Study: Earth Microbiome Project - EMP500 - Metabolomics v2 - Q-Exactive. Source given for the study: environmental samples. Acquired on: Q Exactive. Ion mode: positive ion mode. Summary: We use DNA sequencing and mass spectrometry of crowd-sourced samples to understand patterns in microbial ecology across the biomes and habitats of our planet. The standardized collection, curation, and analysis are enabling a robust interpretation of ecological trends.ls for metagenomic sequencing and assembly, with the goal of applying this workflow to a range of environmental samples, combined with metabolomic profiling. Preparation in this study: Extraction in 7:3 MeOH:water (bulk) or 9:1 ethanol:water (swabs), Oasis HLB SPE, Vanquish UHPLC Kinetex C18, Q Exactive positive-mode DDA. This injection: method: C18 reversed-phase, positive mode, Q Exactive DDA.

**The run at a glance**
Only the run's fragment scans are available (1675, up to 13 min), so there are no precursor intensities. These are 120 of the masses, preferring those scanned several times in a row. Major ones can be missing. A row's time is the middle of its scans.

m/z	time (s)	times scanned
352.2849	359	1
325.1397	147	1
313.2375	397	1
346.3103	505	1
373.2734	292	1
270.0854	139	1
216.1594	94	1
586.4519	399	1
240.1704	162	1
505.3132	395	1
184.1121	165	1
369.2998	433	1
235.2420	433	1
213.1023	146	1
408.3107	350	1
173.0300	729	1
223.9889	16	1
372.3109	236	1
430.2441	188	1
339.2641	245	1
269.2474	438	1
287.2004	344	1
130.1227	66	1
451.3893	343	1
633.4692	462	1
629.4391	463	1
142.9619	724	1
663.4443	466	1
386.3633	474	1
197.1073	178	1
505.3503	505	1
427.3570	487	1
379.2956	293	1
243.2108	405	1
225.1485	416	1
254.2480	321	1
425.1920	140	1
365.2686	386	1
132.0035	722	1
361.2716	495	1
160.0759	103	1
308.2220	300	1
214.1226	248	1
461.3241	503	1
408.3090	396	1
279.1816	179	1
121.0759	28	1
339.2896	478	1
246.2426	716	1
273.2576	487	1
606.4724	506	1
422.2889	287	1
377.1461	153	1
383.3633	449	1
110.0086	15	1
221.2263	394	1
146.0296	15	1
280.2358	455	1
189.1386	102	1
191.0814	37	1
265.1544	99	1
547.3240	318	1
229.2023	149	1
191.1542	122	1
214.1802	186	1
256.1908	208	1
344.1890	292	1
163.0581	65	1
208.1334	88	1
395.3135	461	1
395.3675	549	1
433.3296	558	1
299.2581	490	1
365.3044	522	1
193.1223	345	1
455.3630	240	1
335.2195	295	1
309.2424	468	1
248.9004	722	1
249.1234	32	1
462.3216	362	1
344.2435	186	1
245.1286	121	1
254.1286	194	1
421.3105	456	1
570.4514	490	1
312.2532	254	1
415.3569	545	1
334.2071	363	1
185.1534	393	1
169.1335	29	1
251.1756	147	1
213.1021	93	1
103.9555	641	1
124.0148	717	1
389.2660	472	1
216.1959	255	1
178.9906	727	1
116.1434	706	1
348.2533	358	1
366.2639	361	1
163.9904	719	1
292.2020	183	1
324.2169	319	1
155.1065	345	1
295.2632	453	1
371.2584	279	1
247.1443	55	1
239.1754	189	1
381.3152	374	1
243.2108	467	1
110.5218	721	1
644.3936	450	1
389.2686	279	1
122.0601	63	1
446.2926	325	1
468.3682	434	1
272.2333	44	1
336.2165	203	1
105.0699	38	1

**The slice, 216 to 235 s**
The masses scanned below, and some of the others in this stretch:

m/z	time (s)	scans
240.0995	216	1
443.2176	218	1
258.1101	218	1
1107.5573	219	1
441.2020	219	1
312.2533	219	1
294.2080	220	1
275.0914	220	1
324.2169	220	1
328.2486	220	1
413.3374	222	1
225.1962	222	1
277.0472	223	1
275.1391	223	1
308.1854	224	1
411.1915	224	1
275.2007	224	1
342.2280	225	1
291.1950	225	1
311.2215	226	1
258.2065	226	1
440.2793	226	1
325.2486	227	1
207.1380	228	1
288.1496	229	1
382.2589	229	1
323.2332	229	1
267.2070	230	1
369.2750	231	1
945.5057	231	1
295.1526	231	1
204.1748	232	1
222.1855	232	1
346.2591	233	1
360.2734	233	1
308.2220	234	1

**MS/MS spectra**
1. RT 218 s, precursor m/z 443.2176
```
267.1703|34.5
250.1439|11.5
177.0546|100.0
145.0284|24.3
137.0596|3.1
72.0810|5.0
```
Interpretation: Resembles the [M+H]+ spectrum of Diferuloyl putrescine (COc1cc(C=CC(=O)NCCCCNC(=O)C=Cc2ccc(O)c(OC)c2)ccc1O, m/z 441.2020); the precursor differs by +H2. Likely C24H30N2O6, observed as [M+H]+. Suggests two more hydrogens (a reduced form). The scaffold is a hypothesis.
Peak assignments: 145.0284 C9H5O2+ | 177.0546 C10H9O3+ | 250.1439 C14H20NO3+ | 267.1703 C14H23N2O3+

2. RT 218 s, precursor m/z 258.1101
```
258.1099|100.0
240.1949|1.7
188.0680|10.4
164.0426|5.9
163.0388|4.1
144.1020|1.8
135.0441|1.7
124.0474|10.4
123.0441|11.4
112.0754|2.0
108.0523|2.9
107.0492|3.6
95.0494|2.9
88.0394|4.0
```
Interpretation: Ion formula probably C13H17NNaO3+.
Peak assignments: 88.0394 C3H6NO2+ | 95.0494 C6H7O+ | 107.0492 C7H7O+ | 112.0754 C6H10NO+ | 123.0441 C7H7O2+ | 135.0441 C8H7O2+ | 144.1020 C7H14NO2+ | 163.0388 C9H7O3+ | 188.0680 C9H11NNaO2+ | 258.1099 precursor

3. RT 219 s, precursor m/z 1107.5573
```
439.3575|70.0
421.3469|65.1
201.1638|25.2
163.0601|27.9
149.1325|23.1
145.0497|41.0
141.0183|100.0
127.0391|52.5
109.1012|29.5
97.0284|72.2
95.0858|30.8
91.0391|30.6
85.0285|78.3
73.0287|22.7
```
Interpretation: [M+H]+ of C53H86O24; a weak lead is CC1(C)CC2C3=CCC4C5(C)CCC(OC6OC(C(=O)O)C(O)C(O)C6OC6OC(CO)C(O)C(O)C6OC6OC(CO)C(O)C(O)C6O)C(C)(CO)C5CCC4(C)C3(C)CCC2(C)C(OC2OCC(O)C(O)C2O)C1O or something close to it. Likely class: Prenol lipids.
Peak assignments: 73.0287 C3H5O2+ | 85.0285 C4H5O2+ | 91.0391 C3H7O3+ | 95.0858 C7H11+ | 97.0284 C5H5O2+ | 109.1012 C8H13+ | 127.0391 C6H7O3+ | 141.0183 C6H5O4+ | 145.0497 C6H9O4+ | 149.1325 C11H17+ | 163.0601 C6H11O5+ | 201.1638 C15H21+ | 421.3469 C30H45O+ | 439.3575 C30H47O2+

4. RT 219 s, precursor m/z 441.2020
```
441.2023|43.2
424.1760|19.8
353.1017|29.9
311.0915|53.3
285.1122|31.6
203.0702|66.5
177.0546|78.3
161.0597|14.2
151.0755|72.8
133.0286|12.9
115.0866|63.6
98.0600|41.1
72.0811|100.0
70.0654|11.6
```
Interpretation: Likely formula C24H28N2O6 ([M+H]+, ion C24H29N2O6+).
Peak assignments: 70.0654 C4H8N+ | 72.0811 C4H10N+ | 98.0600 C5H8NO+ | 115.0866 C5H11N2O+ | 133.0286 C8H5O2+ | 151.0755 C9H11O2+ | 161.0597 C10H9O2+ | 177.0546 C10H9O3+ | 203.0702 C12H11O3+ | 285.1122 C17H17O4+ | 311.0915 C18H15O5+ | 353.1017 C20H17O6+ | 424.1760 C24H26NO6+ | 441.2023 precursor
Chance of each structure for C24H28N2O6 [M+H]+: Diferuloyl putrescine, COc1cc(C=CC(=O)NCCCCNC(=O)C=Cc2ccc(O)c(OC)c2)ccc1O (0.23) | something else (0.77)

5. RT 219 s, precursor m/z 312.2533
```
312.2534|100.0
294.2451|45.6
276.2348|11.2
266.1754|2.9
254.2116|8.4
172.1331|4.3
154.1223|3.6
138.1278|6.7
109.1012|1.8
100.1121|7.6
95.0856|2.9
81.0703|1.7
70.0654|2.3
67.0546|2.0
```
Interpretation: Ion formula C18H34NO3+; adduct and structure open.

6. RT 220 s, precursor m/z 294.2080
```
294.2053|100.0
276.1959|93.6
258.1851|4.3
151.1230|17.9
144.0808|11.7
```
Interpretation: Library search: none. No confident formula.

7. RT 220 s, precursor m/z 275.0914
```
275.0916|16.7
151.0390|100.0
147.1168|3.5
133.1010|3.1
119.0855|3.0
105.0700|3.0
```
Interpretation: Likely formula C15H14O5 ([M+H]+, ion C15H15O5+).
Peak assignments: 151.0390 C8H7O3+ | 275.0916 precursor

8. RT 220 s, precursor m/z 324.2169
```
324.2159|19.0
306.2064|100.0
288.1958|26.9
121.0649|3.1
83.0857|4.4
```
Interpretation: Likely formula C18H29NO4 ([M+H]+, ion C18H30NO4+).
Peak assignments: 83.0857 C6H11+ | 288.1958 C18H26NO2+ | 306.2064 C18H28NO3+ | 324.2159 precursor

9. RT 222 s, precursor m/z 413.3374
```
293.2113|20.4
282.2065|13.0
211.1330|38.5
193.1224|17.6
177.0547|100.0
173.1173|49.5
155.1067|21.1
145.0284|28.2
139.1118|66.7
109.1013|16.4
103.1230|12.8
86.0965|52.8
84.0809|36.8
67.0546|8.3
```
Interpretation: Ion formula probably C23H45N2O4+. Another ion of the same compound would help confirm this.
Peak assignments: 67.0546 C5H7+ | 84.0809 C5H10N+ | 86.0965 C5H12N+ | 103.1230 C5H15N2+ | 109.1013 C8H13+ | 139.1118 C9H15O+ | 145.0284 C9H5O2+ | 155.1067 C9H15O2+ | 173.1173 C9H17O3+ | 177.0547 C10H9O3+ | 193.1224 C12H17O2+ | 211.1330 C12H19O3+ | 282.2065 C16H28NO3+

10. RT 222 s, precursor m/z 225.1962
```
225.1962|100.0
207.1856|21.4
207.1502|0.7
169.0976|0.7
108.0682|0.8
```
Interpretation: Likely formula C13H24N2O ([M+H]+, ion C13H25N2O+).
Peak assignments: 207.1856 C13H23N2+ | 225.1962 precursor

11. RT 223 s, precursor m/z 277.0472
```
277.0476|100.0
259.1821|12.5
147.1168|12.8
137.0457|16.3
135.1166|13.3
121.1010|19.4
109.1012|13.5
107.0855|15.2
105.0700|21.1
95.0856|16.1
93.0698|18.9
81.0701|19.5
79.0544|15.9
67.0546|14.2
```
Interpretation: Ion formula probably C12H14KO5+.
Peak assignments: 67.0546 C5H7+ | 79.0544 C6H7+ | 81.0701 C6H9+ | 93.0698 C7H9+ | 95.0856 C7H11+ | 105.0700 C8H9+ | 107.0855 C8H11+ | 109.1012 C8H13+ | 277.0476 precursor

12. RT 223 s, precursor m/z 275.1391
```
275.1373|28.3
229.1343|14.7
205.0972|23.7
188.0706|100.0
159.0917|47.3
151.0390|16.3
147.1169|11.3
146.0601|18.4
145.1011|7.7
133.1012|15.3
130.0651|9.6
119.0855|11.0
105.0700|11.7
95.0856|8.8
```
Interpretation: Likely formula C15H18N2O3 ([M+H]+, ion C15H19N2O3+). Likely class: Carboxylic acids and derivatives.
Peak assignments: 95.0856 C7H11+ | 105.0700 C8H9+ | 119.0855 C9H11+ | 130.0651 C9H8N+ | 133.1012 C10H13+ | 145.1011 C11H13+ | 146.0601 C9H8NO+ | 147.1169 C11H15+ | 151.0390 C8H7O3+ | 159.0917 C10H11N2+ | 188.0706 C11H10NO2+ | 205.0972 C11H13N2O2+ | 229.1343 C14H17N2O+ | 275.1373 precursor
Chance of each structure for C15H18N2O3 [M+H]+: C4:0 N-Acyl Tryptophan, CCCC(=O)NC(Cc1c[nH]c2ccccc12)C(=O)O (in silico) (0.12) | 3-(1H-indol-3-yl)-2-(2-methylpropanamido)propanoic acid, CC(C)C(=O)NC(Cc1c[nH]c2ccccc12)C(=O)O (0.05) | something else (0.83)

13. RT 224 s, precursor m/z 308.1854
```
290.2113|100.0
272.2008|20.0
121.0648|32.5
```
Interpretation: Ion formula probably C17H26NO4+. Another ion of the same compound would help confirm this. Much of the strong signal is not assigned to this ion.

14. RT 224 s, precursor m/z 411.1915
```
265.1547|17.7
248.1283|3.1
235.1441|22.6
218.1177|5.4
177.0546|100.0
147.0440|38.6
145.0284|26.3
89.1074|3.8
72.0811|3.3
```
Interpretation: [M+H]+ of C23H26N2O5, probably COc1cc(C=CC(=O)NCCCCNC(=O)C=Cc2ccc(O)cc2)ccc1O. Likely class: Cinnamic acids and derivatives.
Peak assignments: 145.0284 C9H5O2+ | 147.0440 C9H7O2+ coumaroyl acylium | 177.0546 C10H9O3+ feruloyl acylium | 218.1177 C13H16NO2+ | 235.1441 C13H19N2O2+ | 265.1547 C14H21N2O3+
Chance of each structure for C23H26N2O5 [M+H]+: COc1cc(C=CC(=O)NCCCCNC(=O)C=Cc2ccc(O)cc2)ccc1O (0.73) | Coumaroyl feruloylputrescine, COc1cc(C=CC(=O)N(CCCCN)C(=O)C=Cc2ccc(O)cc2)ccc1O (0.04) | something else (0.23)

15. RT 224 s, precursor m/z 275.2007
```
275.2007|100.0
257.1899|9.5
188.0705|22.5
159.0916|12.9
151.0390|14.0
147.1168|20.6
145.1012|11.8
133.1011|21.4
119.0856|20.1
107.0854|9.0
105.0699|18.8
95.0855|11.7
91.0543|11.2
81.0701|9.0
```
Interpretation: Ion formula C18H27O2+; adduct and structure open.
Peak assignments: 81.0701 C6H9+ | 91.0543 C7H7+ | 95.0855 C7H11+ | 105.0699 C8H9+ | 107.0854 C8H11+ | 119.0856 C9H11+ | 133.1011 C10H13+ | 145.1012 C11H13+ | 147.1168 C11H15+ | 257.1899 C18H25O+ | 275.2007 precursor

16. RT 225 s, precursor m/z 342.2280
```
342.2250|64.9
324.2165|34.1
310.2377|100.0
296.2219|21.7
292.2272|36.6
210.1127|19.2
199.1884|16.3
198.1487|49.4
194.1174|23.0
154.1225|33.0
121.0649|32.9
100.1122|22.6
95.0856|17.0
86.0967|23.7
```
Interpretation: Ion formula probably C18H32NO5+.
Peak assignments: 86.0967 C5H12N+ | 95.0856 C7H11+ | 100.1122 C6H14N+ | 121.0649 C8H9O+ | 154.1225 C9H16NO+ | 194.1174 C11H16NO2+ | 198.1487 C11H20NO2+ | 210.1127 C11H16NO3+ | 296.2219 C17H30NO3+ | 324.2165 C18H30NO4+ | 342.2250 precursor

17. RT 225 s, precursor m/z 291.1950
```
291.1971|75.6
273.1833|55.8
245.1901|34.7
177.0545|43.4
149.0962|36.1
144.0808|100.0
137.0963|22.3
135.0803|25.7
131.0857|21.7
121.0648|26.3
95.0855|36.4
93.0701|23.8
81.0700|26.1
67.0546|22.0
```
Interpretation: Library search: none. No confident formula. Mass differences fit H2O to 273.1833, CH2O2 to 245.1901. By mass alone: 149.0962 C10H13O+, 137.0963 C9H13O+, 135.0803 C9H11O+, 131.0857 C10H11+, 121.0648 C8H9O+, 95.0855 C7H11+, 93.0701 C7H9+, 81.0700 C6H9+, 67.0546 C5H7+.

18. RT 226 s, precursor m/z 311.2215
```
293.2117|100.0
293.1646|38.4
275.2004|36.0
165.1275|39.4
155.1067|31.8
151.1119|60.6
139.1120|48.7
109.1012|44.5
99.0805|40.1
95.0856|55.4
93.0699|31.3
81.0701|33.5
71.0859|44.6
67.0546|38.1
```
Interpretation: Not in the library, but it fragments like FA 18:3;O offset by +15.9949 = +O. Ion C18H31O4+, neutral C18H30O4. The scaffold is a hypothesis.
Peak assignments: 67.0546 C5H7+ | 71.0859 C5H11+ | 81.0701 C6H9+ | 93.0699 C7H9+ | 95.0856 C7H11+ | 99.0805 C6H11O+ | 109.1012 C8H13+ | 139.1120 C9H15O+ | 151.1119 C10H15O+ | 165.1275 C11H17O+ | 293.2117 C18H29O3+

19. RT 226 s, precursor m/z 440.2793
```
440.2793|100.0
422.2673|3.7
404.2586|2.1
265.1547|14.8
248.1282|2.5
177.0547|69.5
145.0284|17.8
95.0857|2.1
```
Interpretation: Ion formula probably C27H38NO4+.
Peak assignments: 145.0284 C9H5O2+ | 177.0547 C10H9O3+ | 440.2793 precursor

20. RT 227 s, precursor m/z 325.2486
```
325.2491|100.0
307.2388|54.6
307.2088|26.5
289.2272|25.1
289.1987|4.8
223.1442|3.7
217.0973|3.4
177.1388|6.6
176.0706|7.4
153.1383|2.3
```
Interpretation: Ion formula C18H33N2O3+; adduct and structure open.
Peak assignments: 153.1383 C9H17N2+ | 176.0706 C10H10NO2+ | 177.1388 C11H17N2+ | 223.1442 C12H19N2O2+ | 289.2272 C18H29N2O+ | 307.2388 C18H31N2O2+ | 325.2491 precursor

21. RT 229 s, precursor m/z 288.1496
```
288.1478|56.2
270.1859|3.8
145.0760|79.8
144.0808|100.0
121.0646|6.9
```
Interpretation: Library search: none. Tentative formulas, best first: C19H18N3+ 0.68. The first would be C19H17N3 as [M+H]+. If C19H18N3+: assigned ions: 145.0760 C9H9N2+, 144.0808 C10H10N+.

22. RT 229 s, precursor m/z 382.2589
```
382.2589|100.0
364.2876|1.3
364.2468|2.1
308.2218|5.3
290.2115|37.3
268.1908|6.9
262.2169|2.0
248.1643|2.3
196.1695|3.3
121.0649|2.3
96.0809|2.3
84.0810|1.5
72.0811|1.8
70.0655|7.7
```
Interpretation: Likely formula C21H35NO5 ([M+H]+, ion C21H36NO5+).
Peak assignments: 70.0655 C4H8N+ | 72.0811 C4H10N+ | 84.0810 C5H10N+ | 96.0809 C6H10N+ | 121.0649 C8H9O+ | 196.1695 C12H22NO+ | 248.1643 C15H22NO2+ | 262.2169 C17H28NO+ | 268.1908 C15H26NO3+ | 290.2115 C18H28NO2+ | 308.2218 C18H30NO3+ | 382.2589 precursor

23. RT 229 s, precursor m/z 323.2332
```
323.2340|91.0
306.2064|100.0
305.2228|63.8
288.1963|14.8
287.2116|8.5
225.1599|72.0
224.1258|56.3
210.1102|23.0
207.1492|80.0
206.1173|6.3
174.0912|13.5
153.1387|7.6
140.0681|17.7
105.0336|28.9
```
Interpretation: Likely formula C18H30N2O3 ([M+H]+, ion C18H31N2O3+).
Peak assignments: 105.0336 C7H5O+ | 153.1387 C9H17N2+ | 174.0912 C11H12NO+ | 206.1173 C12H16NO2+ | 207.1492 C12H19N2O+ | 225.1599 C12H21N2O2+ | 287.2116 C18H27N2O+ | 288.1963 C18H26NO2+ | 305.2228 C18H29N2O2+ | 306.2064 C18H28NO3+ | 323.2340 precursor

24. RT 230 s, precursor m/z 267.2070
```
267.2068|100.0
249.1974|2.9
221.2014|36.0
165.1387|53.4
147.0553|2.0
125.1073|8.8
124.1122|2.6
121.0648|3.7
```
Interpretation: Likely formula C15H26N2O2 ([M+H]+, ion C15H27N2O2+).
Peak assignments: 121.0648 C8H9O+ | 124.1122 C8H14N+ | 125.1073 C7H13N2+ | 165.1387 C10H17N2+ | 221.2014 C14H25N2+ | 267.2068 precursor

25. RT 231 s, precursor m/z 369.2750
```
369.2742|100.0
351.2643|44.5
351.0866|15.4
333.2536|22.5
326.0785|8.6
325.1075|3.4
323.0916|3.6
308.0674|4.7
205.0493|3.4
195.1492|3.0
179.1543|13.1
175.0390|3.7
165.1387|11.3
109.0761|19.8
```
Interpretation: Ion formula C20H37N2O4+; adduct and structure open.
Peak assignments: 109.0761 C6H9N2+ | 165.1387 C10H17N2+ | 175.0390 C10H7O3+ | 179.1543 C11H19N2+ | 195.1492 C11H19N2O+ | 333.2536 C20H33N2O2+ | 351.2643 C20H35N2O3+ | 369.2742 precursor

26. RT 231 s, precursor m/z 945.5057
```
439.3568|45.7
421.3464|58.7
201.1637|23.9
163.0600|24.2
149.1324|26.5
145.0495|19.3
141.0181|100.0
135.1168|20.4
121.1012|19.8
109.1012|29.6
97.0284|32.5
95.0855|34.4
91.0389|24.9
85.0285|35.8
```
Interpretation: Likely formula C47H76O19 ([M+H]+, ion C47H77O19+).
Peak assignments: 85.0285 C4H5O2+ | 91.0389 C3H7O3+ | 95.0855 C7H11+ | 97.0284 C5H5O2+ | 109.1012 C8H13+ | 135.1168 C10H15+ | 141.0181 C6H5O4+ | 145.0495 C6H9O4+ | 149.1324 C11H17+ | 163.0600 C6H11O5+ | 201.1637 C15H21+ | 421.3464 C30H45O+ | 439.3568 C30H47O2+
Chance of each structure for C47H76O19 [M+H]+: Kudzusaponin SA2, CC1(C)CC2C3=CCC4C5(C)CCC(OC6OC(C(=O)O)C(O)C(O)C6OC6OC(CO)C(O)C(O)C6O)C(C)(CO)C5CCC4(C)C3(C)CCC2(C)C(OC2OCC(O)C(O)C2O)C1O (0.15) | something else (0.85)

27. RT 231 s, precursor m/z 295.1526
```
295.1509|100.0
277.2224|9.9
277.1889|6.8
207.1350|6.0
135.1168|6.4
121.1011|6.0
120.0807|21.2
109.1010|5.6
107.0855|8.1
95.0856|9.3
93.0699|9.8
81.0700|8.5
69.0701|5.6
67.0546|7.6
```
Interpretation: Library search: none. No confident formula. By mass alone: 135.1168 C10H15+, 120.0807 C8H10N+, 109.1010 C8H13+, 107.0855 C8H11+, 95.0856 C7H11+, 93.0699 C7H9+, 81.0700 C6H9+, 69.0701 C5H9+, 67.0546 C5H7+.

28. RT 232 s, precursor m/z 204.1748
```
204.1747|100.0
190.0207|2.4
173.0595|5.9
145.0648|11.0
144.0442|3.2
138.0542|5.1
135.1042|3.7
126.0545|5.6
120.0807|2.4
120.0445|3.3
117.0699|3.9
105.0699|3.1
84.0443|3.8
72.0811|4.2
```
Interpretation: Ion formula probably C14H22N+. Another ion of the same compound would help confirm this.

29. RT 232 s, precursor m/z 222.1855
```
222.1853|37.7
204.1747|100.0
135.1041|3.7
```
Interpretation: Likely formula C14H23NO ([M+H]+, ion C14H24NO+). Likely class: Pyridines and derivatives.
Peak assignments: 204.1747 C14H22N+ | 222.1853 precursor

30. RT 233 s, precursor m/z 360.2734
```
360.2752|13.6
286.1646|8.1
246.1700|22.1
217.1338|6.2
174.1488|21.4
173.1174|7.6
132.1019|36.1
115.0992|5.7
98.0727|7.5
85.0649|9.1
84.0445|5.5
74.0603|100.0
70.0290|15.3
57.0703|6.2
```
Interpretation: Ion formula probably C19H38NO5+. This scan alone may not settle the call.
Peak assignments: 57.0703 C4H9+ | 70.0290 C3H4NO+ | 74.0603 C3H8NO+ | 84.0445 C4H6NO+ | 85.0649 C5H9O+ | 132.1019 C6H14NO2+ | 173.1174 C9H17O3+ | 174.1488 C9H20NO2+ | 246.1700 C12H24NO4+ | 360.2752 precursor

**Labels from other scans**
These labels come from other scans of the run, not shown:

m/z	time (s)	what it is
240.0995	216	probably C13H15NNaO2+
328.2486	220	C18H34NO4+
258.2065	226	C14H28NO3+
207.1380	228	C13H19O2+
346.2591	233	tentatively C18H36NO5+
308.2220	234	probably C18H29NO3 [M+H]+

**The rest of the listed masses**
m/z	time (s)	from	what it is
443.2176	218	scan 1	probably C24H30N2O6 [M+H]+
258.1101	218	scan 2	tentatively C13H17NNaO3+
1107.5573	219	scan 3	tentatively CC1(C)CC2C3=CCC4C5(C)CCC(OC6OC(C(=O)O)C(O)C(O)C6OC6OC(CO)C(O)C(O)C6OC6OC(CO)C(O)C(O)C6O)C(C)(CO)C5CCC4(C)C3(C)CCC2(C)C(OC2OCC(O)C(O)C2O)C1O or an isomer, C53H86O24 [M+H]+
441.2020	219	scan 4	probably C24H28N2O6 [M+H]+
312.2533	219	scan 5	probably C18H34NO3+
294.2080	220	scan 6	unknown
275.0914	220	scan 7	probably C15H14O5 [M+H]+
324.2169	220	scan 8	probably C18H29NO4 [M+H]+
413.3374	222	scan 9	tentatively C23H45N2O4+
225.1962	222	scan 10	probably C13H24N2O [M+H]+
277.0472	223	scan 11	tentatively C12H14KO5+
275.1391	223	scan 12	probably C15H18N2O3 [M+H]+
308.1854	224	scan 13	tentatively C17H26NO4+ (the spectrum may be mixed)
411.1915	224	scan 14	likely COc1cc(C=CC(=O)NCCCCNC(=O)C=Cc2ccc(O)cc2)ccc1O, C23H26N2O5 [M+H]+
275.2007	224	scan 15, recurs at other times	C18H27O2+ (perhaps background, or a peak's tail)
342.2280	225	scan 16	tentatively C18H32NO5+
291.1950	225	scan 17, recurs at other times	unknown (perhaps background, or a peak's tail)
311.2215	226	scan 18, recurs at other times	C18H31O4+ (perhaps background, or a peak's tail)
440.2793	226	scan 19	tentatively C27H38NO4+
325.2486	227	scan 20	C18H33N2O3+
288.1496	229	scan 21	unknown
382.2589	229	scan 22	probably C21H35NO5 [M+H]+
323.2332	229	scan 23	probably C18H30N2O3 [M+H]+
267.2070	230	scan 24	probably C15H26N2O2 [M+H]+
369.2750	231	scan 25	C20H37N2O4+
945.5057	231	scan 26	probably C47H76O19 [M+H]+
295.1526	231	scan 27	unknown
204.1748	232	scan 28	tentatively C14H22N+
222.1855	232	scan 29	probably C14H23NO [M+H]+
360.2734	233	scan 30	tentatively C19H38NO5+